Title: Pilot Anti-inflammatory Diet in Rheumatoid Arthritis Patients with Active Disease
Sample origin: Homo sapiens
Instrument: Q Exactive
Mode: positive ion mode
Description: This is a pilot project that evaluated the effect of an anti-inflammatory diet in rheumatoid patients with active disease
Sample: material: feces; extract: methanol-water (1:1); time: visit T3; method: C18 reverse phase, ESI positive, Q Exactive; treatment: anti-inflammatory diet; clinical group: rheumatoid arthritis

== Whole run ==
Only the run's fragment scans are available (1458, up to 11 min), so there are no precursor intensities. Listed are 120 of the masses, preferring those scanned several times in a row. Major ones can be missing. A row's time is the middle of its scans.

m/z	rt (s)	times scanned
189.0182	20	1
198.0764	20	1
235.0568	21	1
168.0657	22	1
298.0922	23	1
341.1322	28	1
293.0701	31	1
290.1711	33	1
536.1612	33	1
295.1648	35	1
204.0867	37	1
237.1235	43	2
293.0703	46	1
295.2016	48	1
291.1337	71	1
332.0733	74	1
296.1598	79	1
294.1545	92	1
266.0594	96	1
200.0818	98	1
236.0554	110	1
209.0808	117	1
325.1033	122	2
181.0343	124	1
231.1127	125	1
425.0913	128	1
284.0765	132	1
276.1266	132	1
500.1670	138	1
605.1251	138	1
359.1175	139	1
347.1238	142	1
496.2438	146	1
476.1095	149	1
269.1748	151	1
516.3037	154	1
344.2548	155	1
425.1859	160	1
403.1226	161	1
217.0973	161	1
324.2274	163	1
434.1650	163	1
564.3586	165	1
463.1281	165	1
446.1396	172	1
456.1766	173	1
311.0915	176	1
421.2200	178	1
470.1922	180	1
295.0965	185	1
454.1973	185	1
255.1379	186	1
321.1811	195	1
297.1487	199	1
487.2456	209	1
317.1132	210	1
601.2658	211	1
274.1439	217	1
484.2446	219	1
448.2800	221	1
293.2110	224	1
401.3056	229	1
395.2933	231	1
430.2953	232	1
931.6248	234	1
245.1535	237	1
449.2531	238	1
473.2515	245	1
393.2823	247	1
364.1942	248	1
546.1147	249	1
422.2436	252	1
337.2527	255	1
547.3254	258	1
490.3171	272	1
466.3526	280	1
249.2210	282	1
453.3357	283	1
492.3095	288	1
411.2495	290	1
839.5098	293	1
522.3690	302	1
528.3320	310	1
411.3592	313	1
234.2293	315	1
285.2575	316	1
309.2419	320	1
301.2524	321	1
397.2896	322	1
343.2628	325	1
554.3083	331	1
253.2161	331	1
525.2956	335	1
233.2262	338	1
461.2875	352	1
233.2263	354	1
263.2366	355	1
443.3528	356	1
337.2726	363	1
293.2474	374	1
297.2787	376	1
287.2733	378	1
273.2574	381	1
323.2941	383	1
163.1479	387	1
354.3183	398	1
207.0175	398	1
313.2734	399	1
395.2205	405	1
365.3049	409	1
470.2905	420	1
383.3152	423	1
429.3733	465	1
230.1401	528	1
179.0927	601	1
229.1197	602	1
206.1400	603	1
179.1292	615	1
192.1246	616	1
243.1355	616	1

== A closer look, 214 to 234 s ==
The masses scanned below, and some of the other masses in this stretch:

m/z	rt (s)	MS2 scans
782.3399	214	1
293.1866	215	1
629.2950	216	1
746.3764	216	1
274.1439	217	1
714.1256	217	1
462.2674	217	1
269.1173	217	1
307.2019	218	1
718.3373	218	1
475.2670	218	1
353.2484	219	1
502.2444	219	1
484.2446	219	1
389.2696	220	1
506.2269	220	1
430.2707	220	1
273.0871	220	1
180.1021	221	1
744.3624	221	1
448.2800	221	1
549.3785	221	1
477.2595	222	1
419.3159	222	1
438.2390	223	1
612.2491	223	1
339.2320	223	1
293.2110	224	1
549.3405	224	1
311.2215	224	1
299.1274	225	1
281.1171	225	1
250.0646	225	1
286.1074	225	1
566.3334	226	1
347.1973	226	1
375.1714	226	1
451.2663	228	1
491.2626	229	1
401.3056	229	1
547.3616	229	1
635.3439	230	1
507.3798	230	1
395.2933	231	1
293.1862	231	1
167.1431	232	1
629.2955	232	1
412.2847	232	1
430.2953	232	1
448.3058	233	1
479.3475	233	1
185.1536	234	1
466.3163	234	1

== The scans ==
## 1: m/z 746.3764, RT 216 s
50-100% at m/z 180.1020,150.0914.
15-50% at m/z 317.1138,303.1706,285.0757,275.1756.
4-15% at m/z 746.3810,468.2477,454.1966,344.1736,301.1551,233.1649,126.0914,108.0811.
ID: Small ions: 150.0914 C9H12NO+, 126.0914 C7H12NO+, 108.0811 C7H10N+.

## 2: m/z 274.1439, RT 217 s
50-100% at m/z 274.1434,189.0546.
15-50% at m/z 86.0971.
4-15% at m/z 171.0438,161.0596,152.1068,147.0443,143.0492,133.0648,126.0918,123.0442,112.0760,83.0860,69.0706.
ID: [M+H]+ of C16H19NO3; best candidate, uncertain: O=C(C=CC=Cc1ccc(O)c(O)c1)N1CCCCC1.
Annotated peaks:
  m/z 69.0706 C5H9+
  m/z 83.0860 C6H11+
  m/z 86.0971 C5H12N+
  m/z 112.0760 C6H10NO+
  m/z 123.0442 C7H7O2+
  m/z 126.0918 C7H12NO+
  m/z 133.0648 C9H9O+
  m/z 143.0492 C10H7O+
  m/z 147.0443 C9H7O2+
  m/z 152.1068 C9H14NO+
  m/z 161.0596 C10H9O2+
  m/z 171.0438 C11H7O2+
  m/z 189.0546 C11H9O3+ (loss of C5H11N)
  m/z 274.1434 C16H20NO3+ (precursor)
Structure candidates for C16H19NO3 [M+H]+, most likely first:
  O=C(C=CC=Cc1ccc(O)c(O)c1)N1CCCCC1: 65%
  other: 35%

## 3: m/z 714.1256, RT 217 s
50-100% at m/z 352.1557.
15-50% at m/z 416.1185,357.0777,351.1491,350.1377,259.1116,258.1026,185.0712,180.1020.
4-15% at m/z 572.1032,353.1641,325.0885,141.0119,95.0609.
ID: Small ions: 95.0609 C5H7N2+.

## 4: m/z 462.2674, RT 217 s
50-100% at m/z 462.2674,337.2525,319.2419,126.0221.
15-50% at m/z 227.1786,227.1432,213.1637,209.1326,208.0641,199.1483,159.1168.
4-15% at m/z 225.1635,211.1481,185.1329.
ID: Best ion formula, uncertain: C26H40NO4S+.
Annotated peaks:
  m/z 126.0221 C2H8NO3S+
  m/z 159.1168 C12H15+
  m/z 185.1329 C14H17+
  m/z 199.1483 C15H19+
  m/z 208.0641 C7H14NO4S+
  m/z 209.1326 C16H17+
  m/z 211.1481 C16H19+
  m/z 213.1637 C16H21+
  m/z 225.1635 C17H21+
  m/z 227.1432 C16H19O+
  m/z 319.2419 C24H31+
  m/z 337.2525 C24H33O+
  m/z 462.2674 C26H40NO4S+ (precursor)

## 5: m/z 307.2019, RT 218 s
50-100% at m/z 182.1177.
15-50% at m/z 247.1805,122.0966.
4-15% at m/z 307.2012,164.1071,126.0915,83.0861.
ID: Best ion formula, uncertain: C17H27N2O3+.
Annotated peaks:
  m/z 83.0861 C6H11+
  m/z 122.0966 C8H12N+
  m/z 126.0915 C7H12NO+
  m/z 164.1071 C10H14NO+
  m/z 182.1177 C10H16NO2+
  m/z 247.1805 C15H23N2O+ (loss of C2H4O2)
  m/z 307.2012 C17H27N2O3+ (precursor)

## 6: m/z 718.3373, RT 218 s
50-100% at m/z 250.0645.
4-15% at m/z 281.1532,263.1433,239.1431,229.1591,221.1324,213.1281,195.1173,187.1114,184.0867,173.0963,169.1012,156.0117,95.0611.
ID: Small ions: 169.1012 C13H13+, 95.0611 C5H7N2+.

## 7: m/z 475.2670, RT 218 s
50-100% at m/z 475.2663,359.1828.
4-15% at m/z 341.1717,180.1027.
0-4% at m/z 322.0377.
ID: Best ion formula, uncertain: C25H40NaO7+.
Annotated peaks:
  m/z 341.1717 C19H26NaO4+
  m/z 359.1828 C19H28NaO5+
  m/z 475.2663 C25H40NaO7+ (precursor)
Structure candidates for C25H40O7 [M+Na]+, most likely first:
  CCC(C)(C)C(=O)OC1CC(CO)C=C2C=CC(C)C(CCC(O)CC(O)CC(=O)O)C21: 43%
  CCC(C)(C)C(=O)OC1CC(C)C(O)C2=CC(O)C(C)C(CCC3CC(O)CC(=O)O3)C21: 7%
  other: 50%

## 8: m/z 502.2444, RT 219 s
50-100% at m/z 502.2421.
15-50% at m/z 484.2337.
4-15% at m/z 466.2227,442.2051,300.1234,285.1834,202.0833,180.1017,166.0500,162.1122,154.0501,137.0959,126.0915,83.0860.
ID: Precursor loses H2O to 484.2337. Small ions: 154.0501 C7H8NO3+, 126.0915 C7H12NO+, 83.0860 C6H11+.

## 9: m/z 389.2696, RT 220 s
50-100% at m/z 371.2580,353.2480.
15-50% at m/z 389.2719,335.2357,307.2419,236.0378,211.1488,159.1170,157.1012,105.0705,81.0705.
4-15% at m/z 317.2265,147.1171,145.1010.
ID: C24H37O4+; most likely C24H40O6 as [M+H-2H2O]+. No structure assigned. Class: Steroids and steroid derivatives.
Annotated peaks:
  m/z 81.0705 C6H9+
  m/z 105.0705 C8H9+
  m/z 145.1010 C11H13+
  m/z 147.1171 C11H15+
  m/z 157.1012 C12H13+
  m/z 159.1170 C12H15+
  m/z 211.1488 C16H19+
  m/z 307.2419 C23H31+
  m/z 317.2265 C24H29+
  m/z 353.2480 C24H33O2+ (loss of 2 H2O)
  m/z 371.2580 C24H35O3+ (loss of H2O)
  m/z 389.2719 C24H37O4+ (precursor)
Structure candidates, most likely first:
  3beta,7alpha,12alpha-Trihydroxychol-5-en-24-oic Acid, CC(CCC(=O)O)C1CCC2C3C(O)C=C4CC(O)CCC4(C)C3CC(O)C12C as [M+H-H2O]+: 11%
  CC(CCC(=O)O)C1CCC2C3C(O)C(O)C4CC(O)CCC4(C)C3CC(O)C12C as [M+H-2H2O]+: 5%
  CC(CCC(=O)O)C1CCC2C3C(=O)C(O)C4CC(O)CCC4(C)C3CCC12C as [M+H-H2O]+: 4%
  other: 80%

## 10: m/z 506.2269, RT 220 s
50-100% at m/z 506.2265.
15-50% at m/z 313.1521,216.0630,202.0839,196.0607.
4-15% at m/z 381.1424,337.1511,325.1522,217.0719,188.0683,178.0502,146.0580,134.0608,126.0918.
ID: C26H33N3NaO6+; most likely C26H33N3O6 as [M+Na]+. No structure assigned.
Annotated peaks:
  m/z 126.0918 C7H12NO+
  m/z 134.0608 C8H8NO+
  m/z 146.0580 C7H9NNaO+
  m/z 178.0502 C9H8NO3+
  m/z 188.0683 C9H11NNaO2+
  m/z 196.0607 C9H10NO4+
  m/z 202.0839 C10H13NNaO2+
  m/z 216.0630 C10H11NNaO3+
  m/z 217.0719 C9H13O6+
  m/z 313.1521 C16H22N2NaO3+
  m/z 325.1522 C17H22N2NaO3+
  m/z 337.1511 C15H24NNaO6+•
  m/z 381.1424 C19H22N2NaO5+
  m/z 506.2265 C26H33N3NaO6+ (precursor)

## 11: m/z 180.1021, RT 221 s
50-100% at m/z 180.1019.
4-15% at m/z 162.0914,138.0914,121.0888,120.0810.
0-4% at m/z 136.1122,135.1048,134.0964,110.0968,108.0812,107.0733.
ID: Ion formula C10H14NO2+; adduct and structure open.
Annotated peaks:
  m/z 108.0812 C7H10N+ (loss of C3H4O2)
  m/z 110.0968 C7H12N+ (loss of C3H2O2)
  m/z 120.0810 C8H10N+ (loss of C2H4O2)
  m/z 121.0888 C8H11N+•
  m/z 134.0964 C9H12N+ (loss of CH2O2)
  m/z 136.1122 C9H14N+ (loss of CO2)
  m/z 138.0914 C8H12NO+ (loss of C2H2O)
  m/z 162.0914 C10H12NO+ (loss of H2O)
  m/z 180.1019 C10H14NO2+ (precursor)

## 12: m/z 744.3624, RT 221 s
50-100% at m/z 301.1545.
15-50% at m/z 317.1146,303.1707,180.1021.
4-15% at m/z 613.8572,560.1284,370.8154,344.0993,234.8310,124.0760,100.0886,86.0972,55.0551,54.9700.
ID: Small ions: 124.0760 C7H10NO+, 86.0972 C5H12N+.

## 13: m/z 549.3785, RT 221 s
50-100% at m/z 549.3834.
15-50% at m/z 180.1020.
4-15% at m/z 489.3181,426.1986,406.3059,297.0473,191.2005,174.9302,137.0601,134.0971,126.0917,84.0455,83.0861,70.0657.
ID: Small ions: 137.0601 C8H9O2+, 134.0971 C9H12N+, 126.0917 C7H12NO+, 83.0861 C6H11+, 70.0657 C4H8N+.

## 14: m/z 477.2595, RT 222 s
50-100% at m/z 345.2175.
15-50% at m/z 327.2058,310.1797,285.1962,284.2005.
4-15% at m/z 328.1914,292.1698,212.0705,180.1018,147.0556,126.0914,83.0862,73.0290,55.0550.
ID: C25H37N2O7+; most likely C25H36N2O7 as [M+H]+. No structure assigned.
Annotated peaks:
  m/z 55.0550 C4H7+
  m/z 73.0290 C3H5O2+
  m/z 83.0862 C6H11+
  m/z 126.0914 C7H12NO+
  m/z 147.0556 C8H7N2O+
  m/z 180.1018 C10H14NO2+
  m/z 212.0705 C13H10NO2+
  m/z 284.2005 C19H26NO+
  m/z 285.1962 C18H25N2O+
  m/z 310.1797 C20H24NO2+
  m/z 327.2058 C17H29NO5+•
  m/z 328.1914 C20H26NO3+
  m/z 345.2175 C20H29N2O3+

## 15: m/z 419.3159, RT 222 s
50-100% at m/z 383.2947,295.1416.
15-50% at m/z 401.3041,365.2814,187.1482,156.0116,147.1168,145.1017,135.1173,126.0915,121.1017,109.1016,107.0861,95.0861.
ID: Ion formula C26H43O4+; adduct and structure open. Class: Steroids and steroid derivatives.
Annotated peaks:
  m/z 95.0861 C7H11+
  m/z 107.0861 C8H11+
  m/z 109.1016 C8H13+
  m/z 121.1017 C9H13+
  m/z 135.1173 C10H15+
  m/z 145.1017 C11H13+
  m/z 147.1168 C11H15+
  m/z 187.1482 C14H19+
  m/z 383.2947 C26H39O2+ (loss of 2 H2O)
  m/z 401.3041 C26H41O3+ (loss of H2O)

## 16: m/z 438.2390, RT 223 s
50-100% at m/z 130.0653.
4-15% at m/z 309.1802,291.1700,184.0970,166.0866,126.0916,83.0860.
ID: C25H32N3O4+; most likely C25H31N3O4 as [M+H]+. No structure assigned.
Annotated peaks:
  m/z 83.0860 C6H11+
  m/z 126.0916 C7H12NO+
  m/z 130.0653 C9H8N+
  m/z 166.0866 C9H12NO2+
  m/z 184.0970 C9H14NO3+
  m/z 291.1700 C16H23N2O3+
  m/z 309.1802 C16H25N2O4+

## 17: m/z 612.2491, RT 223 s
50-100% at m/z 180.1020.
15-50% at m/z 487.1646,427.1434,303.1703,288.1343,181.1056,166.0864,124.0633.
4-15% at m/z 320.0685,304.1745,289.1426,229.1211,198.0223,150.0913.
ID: Small ions: 150.0913 C9H12NO+.

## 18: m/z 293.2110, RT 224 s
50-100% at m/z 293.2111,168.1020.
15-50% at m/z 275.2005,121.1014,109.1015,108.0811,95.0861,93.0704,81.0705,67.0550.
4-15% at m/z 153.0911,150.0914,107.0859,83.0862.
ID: Ion formula C18H29O3+; adduct and structure open.
Annotated peaks:
  m/z 67.0550 C5H7+
  m/z 81.0705 C6H9+
  m/z 83.0862 C6H11+
  m/z 93.0704 C7H9+
  m/z 95.0861 C7H11+
  m/z 107.0859 C8H11+
  m/z 109.1015 C8H13+
  m/z 121.1014 C9H13+
  m/z 153.0911 C9H13O2+
  m/z 275.2005 C18H27O2+ (loss of H2O)
  m/z 293.2111 C18H29O3+ (precursor)

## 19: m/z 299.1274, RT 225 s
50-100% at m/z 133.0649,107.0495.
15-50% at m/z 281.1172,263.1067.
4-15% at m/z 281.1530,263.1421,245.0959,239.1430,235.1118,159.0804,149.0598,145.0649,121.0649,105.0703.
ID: Neutral formula C18H18O4 ([M+H]+); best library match Enterolactone, SMILES O=C1OCC(Cc2cccc(O)c2)C1Cc1cccc(O)c1. Belongs to Lignans, neolignans and related compounds / Furanoid lignans.
Annotated peaks:
  m/z 105.0703 C8H9+
  m/z 107.0495 C7H7O+ (piece *Cc1cccc(O)c1)
  m/z 121.0649 C8H9O+
  m/z 133.0649 C9H9O+
  m/z 145.0649 C10H9O+
  m/z 149.0598 C9H9O2+
  m/z 159.0804 C11H11O+
  m/z 235.1118 C17H15O+ (loss of CH2O2 + H2O)
  m/z 245.0959 C18H13O+ (loss of 3 H2O)
  m/z 263.1067 C18H15O2+ (loss of 2 H2O)
  m/z 281.1172 C18H17O3+ (loss of H2O)

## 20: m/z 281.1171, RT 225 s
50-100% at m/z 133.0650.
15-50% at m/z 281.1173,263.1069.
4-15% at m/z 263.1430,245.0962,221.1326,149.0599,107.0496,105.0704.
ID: Appears at about the same time as scan 19, and the two masses fit one molecule, C18H18O4, as [M+H]+ there and [M+H-H2O]+ here. That would make the ion C18H17O3+.
Annotated peaks:
  m/z 105.0704 C8H9+
  m/z 107.0496 C7H7O+
  m/z 133.0650 C9H9O+
  m/z 149.0599 C9H9O2+
  m/z 245.0962 C18H13O+ (loss of 2 H2O)
  m/z 263.1069 C18H15O2+ (loss of H2O)
  m/z 281.1173 C18H17O3+ (precursor)

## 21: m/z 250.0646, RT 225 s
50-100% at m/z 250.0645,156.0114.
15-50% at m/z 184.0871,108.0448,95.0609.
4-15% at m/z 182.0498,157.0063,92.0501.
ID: Level 2: Sulfapyridine | C11H11N3O2S | [M+H]+ | Nc1ccc(S(=O)(=O)Nc2ccccn2)cc1. Belongs to Benzenoids / Benzene and substituted derivatives.
Annotated peaks:
  m/z 92.0501 C6H6N+ (piece *c1ccc(N)cc1)
  m/z 95.0609 C5H7N2+ (piece *Nc1ccccn1)
  m/z 108.0448 C6H6NO+
  m/z 156.0114 C6H6NO2S+ (piece *S(=O)(=O)c1ccc(N)cc1)
  m/z 157.0063 C5H5N2O2S+ (piece *S(=O)(=O)Nc1ccccn1)
  m/z 184.0871 C11H10N3+ (loss of H2O2S)
  m/z 250.0645 C11H12N3O2S+ (precursor)

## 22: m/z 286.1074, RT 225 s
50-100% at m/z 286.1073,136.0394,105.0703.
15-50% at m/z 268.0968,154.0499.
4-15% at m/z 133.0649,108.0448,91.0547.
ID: [M+H]+ of C16H15NO4; best candidate, uncertain: 2-hydroxy-5-(3-phenylpropanoylamino)benzoic acid, O=C(CCc1ccccc1)Nc1ccc(O)c(C(=O)O)c1. Class: Benzene and substituted derivatives.
Annotated peaks:
  m/z 91.0547 C7H7+
  m/z 105.0703 C8H9+
  m/z 108.0448 C6H6NO+
  m/z 133.0649 C9H9O+
  m/z 136.0394 C7H6NO2+
  m/z 154.0499 C7H8NO3+
  m/z 268.0968 C16H14NO3+ (loss of H2O)
  m/z 286.1073 C16H16NO4+ (precursor)
Structure candidates for C16H15NO4 [M+H]+, most likely first:
  2-hydroxy-5-(3-phenylpropanoylamino)benzoic acid, O=C(CCc1ccccc1)Nc1ccc(O)c(C(=O)O)c1: 68%
  other: 32%

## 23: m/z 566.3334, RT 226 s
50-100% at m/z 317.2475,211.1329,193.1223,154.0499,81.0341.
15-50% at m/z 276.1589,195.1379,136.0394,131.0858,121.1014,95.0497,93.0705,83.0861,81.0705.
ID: Small ions: 154.0499 C7H8NO3+, 131.0858 C10H11+, 121.1014 C9H13+, 95.0497 C6H7O+, 93.0705 C7H9+, 83.0861 C6H11+, 81.0705 C6H9+, 81.0341 C5H5O+. Candidate ion formulas, none certain: C30H48NO9+ 0.47.

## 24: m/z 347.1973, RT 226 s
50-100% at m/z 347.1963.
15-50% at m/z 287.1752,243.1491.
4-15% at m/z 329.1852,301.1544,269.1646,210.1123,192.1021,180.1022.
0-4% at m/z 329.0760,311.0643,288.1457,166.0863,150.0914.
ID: Best ion formula, uncertain: C19H27N2O4+.
Annotated peaks:
  m/z 150.0914 C9H12NO+
  m/z 166.0863 C9H12NO2+
  m/z 180.1022 C10H14NO2+
  m/z 192.1021 C11H14NO2+
  m/z 210.1123 C11H16NO3+
  m/z 243.1491 C15H19N2O+
  m/z 269.1646 C17H21N2O+ (loss of C2H6O3)
  m/z 287.1752 C17H23N2O2+ (loss of C2H4O2)
  m/z 301.1544 C17H21N2O3+ (loss of C2H6O)
  m/z 347.1963 C19H27N2O4+ (precursor)

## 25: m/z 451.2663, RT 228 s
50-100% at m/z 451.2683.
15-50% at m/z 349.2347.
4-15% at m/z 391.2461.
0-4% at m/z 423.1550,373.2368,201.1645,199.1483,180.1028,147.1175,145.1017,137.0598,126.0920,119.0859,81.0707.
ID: Precursor loses C2H4O2 to 391.2461. Small ions: 147.1175 C11H15+, 145.1017 C11H13+, 126.0920 C7H12NO+, 119.0859 C9H11+.

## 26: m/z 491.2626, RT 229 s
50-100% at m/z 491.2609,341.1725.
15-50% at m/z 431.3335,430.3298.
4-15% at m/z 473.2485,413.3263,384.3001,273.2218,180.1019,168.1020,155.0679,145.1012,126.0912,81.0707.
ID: Small ions: 145.1012 C11H13+, 126.0912 C7H12NO+.

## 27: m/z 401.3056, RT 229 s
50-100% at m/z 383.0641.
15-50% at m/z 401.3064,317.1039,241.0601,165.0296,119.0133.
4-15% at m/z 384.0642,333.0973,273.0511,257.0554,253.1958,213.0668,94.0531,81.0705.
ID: Best ion formula, uncertain: C26H41O3+. This scan alone may not settle the call. Much of the strong signal is not assigned to this ion.

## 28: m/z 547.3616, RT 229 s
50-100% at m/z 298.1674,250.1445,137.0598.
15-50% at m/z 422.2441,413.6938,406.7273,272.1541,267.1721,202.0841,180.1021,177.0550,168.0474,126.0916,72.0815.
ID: Small ions: 126.0916 C7H12NO+, 72.0815 C4H10N+.

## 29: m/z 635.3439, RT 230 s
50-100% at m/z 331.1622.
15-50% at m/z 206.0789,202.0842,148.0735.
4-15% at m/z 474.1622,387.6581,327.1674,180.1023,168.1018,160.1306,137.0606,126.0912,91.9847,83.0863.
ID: C33H48N4NaO7+; most likely C33H48N4O7 as [M+Na]+. No structure assigned. This scan alone may not settle the call.
Annotated peaks:
  m/z 83.0863 C6H11+
  m/z 126.0912 C7H12NO+
  m/z 137.0606 C8H9O2+
  m/z 148.0735 C7H11NNaO+
  m/z 168.1018 C9H14NO2+
  m/z 180.1023 C10H14NO2+
  m/z 202.0842 C10H13NNaO2+
  m/z 206.0789 C9H13NNaO3+

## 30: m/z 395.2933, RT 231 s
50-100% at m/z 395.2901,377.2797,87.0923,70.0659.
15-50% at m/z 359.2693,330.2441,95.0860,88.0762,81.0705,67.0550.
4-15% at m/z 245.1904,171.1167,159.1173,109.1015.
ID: Small ions: 171.1167 C13H15+, 159.1173 C12H15+, 109.1015 C8H13+, 95.0860 C7H11+, 88.0762 C4H10NO+, 87.0923 C4H11N2+, 81.0705 C6H9+.

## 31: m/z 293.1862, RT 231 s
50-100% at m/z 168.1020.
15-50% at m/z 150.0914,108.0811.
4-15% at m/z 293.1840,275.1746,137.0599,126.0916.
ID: Best ion formula, uncertain: C16H25N2O3+. This scan alone may not settle the call.
Annotated peaks:
  m/z 108.0811 C7H10N+
  m/z 126.0916 C7H12NO+
  m/z 137.0599 C8H9O2+
  m/z 150.0914 C9H12NO+
  m/z 168.1020 C9H14NO2+
  m/z 293.1840 C16H25N2O3+ (precursor)

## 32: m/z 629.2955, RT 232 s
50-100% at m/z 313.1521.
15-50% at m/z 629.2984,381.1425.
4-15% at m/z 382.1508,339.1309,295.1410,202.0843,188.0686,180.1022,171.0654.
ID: C33H42N4NaO7+; most likely C33H42N4O7 as [M+Na]+. No structure assigned. Class: Tetrapyrroles and derivatives.
Annotated peaks:
  m/z 180.1022 C10H14NO2+
  m/z 188.0686 C9H11NNaO2+
  m/z 202.0843 C10H13NNaO2+
  m/z 295.1410 C13H19N4O4+
  m/z 629.2984 C33H42N4NaO7+ (precursor)

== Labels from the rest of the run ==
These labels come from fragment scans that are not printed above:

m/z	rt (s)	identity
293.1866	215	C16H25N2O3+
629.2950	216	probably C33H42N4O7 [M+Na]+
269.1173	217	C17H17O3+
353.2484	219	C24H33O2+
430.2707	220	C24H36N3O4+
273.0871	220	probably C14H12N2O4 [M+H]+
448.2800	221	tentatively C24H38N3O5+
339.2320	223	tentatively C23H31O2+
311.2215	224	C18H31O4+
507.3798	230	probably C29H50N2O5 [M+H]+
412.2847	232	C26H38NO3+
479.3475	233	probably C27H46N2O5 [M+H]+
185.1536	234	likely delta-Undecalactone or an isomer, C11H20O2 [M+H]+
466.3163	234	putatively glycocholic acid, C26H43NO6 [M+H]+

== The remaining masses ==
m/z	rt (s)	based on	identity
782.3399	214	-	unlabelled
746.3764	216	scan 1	unlabelled
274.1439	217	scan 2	tentatively O=C(C=CC=Cc1ccc(O)c(O)c1)N1CCCCC1, C16H19NO3 [M+H]+
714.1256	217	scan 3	unlabelled
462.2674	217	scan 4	tentatively C26H40NO4S+
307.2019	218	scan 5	tentatively C17H27N2O3+
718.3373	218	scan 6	unlabelled
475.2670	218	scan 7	tentatively C25H40NaO7+
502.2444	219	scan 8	unlabelled
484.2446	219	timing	probably [M+H]+ of the molecule that gives 506.2269 (C26H33N3O6)
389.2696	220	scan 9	probably C24H40O6 [M+H-2H2O]+
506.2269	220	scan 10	probably C26H33N3O6 [M+Na]+
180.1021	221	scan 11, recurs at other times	C10H14NO2+ (perhaps background, or a peak's tail)
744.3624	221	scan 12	unlabelled
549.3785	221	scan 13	unlabelled
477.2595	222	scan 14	probably C25H36N2O7 [M+H]+
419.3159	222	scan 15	C26H43O4+
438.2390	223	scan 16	probably C25H31N3O4 [M+H]+
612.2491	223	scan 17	unlabelled
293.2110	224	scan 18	C18H29O3+
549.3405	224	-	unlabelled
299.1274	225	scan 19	putatively Enterolactone, C18H18O4 [M+H]+
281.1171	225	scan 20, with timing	probably [M+H-H2O]+ of the molecule that gives 299.1274 (putatively Enterolactone)
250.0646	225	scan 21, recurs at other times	putatively Sulfapyridine, C11H11N3O2S [M+H]+, often an added standard (perhaps background, or a peak's tail)
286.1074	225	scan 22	tentatively 2-hydroxy-5-(3-phenylpropanoylamino)benzoic acid, C16H15NO4 [M+H]+
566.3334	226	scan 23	unlabelled
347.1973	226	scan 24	tentatively C19H27N2O4+
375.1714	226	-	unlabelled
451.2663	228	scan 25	unlabelled
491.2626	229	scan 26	unlabelled
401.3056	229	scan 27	tentatively C26H41O3+ (the spectrum may be mixed)
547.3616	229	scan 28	unlabelled
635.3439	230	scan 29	probably C33H48N4O7 [M+Na]+
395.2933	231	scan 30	unlabelled
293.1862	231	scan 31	tentatively C16H25N2O3+
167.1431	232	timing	probably [M+H-H2O]+ of the molecule that gives 185.1536 (likely delta-Undecalactone or an isomer)
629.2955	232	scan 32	probably C33H42N4O7 [M+Na]+
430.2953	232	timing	probably [M+H-2H2O]+ of the molecule that gives 466.3163 (putatively glycocholic acid)
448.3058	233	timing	probably [M+H-H2O]+ of the molecule that gives 466.3163 (putatively glycocholic acid)

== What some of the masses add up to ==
- At 220 s, 2 masses probably come from one molecule, C26H33N3O6: 506.2269 [M+Na]+ and 484.2446 [M+H]+.
- At 225 s, 2 masses probably come from one molecule, putatively Enterolactone (C18H18O4): 299.1274 [M+H]+ and 281.1171 [M+H-H2O]+.
- At 234 s, 2 masses probably come from one molecule, likely delta-Undecalactone or an isomer (C11H20O2): 185.1536 [M+H]+ and 167.1431 [M+H-H2O]+.
- At 234 s, 3 masses probably come from one molecule, putatively glycocholic acid (C26H43NO6): 466.3163 [M+H]+, 448.3058 [M+H-H2O]+ and 430.2953 [M+H-2H2O]+.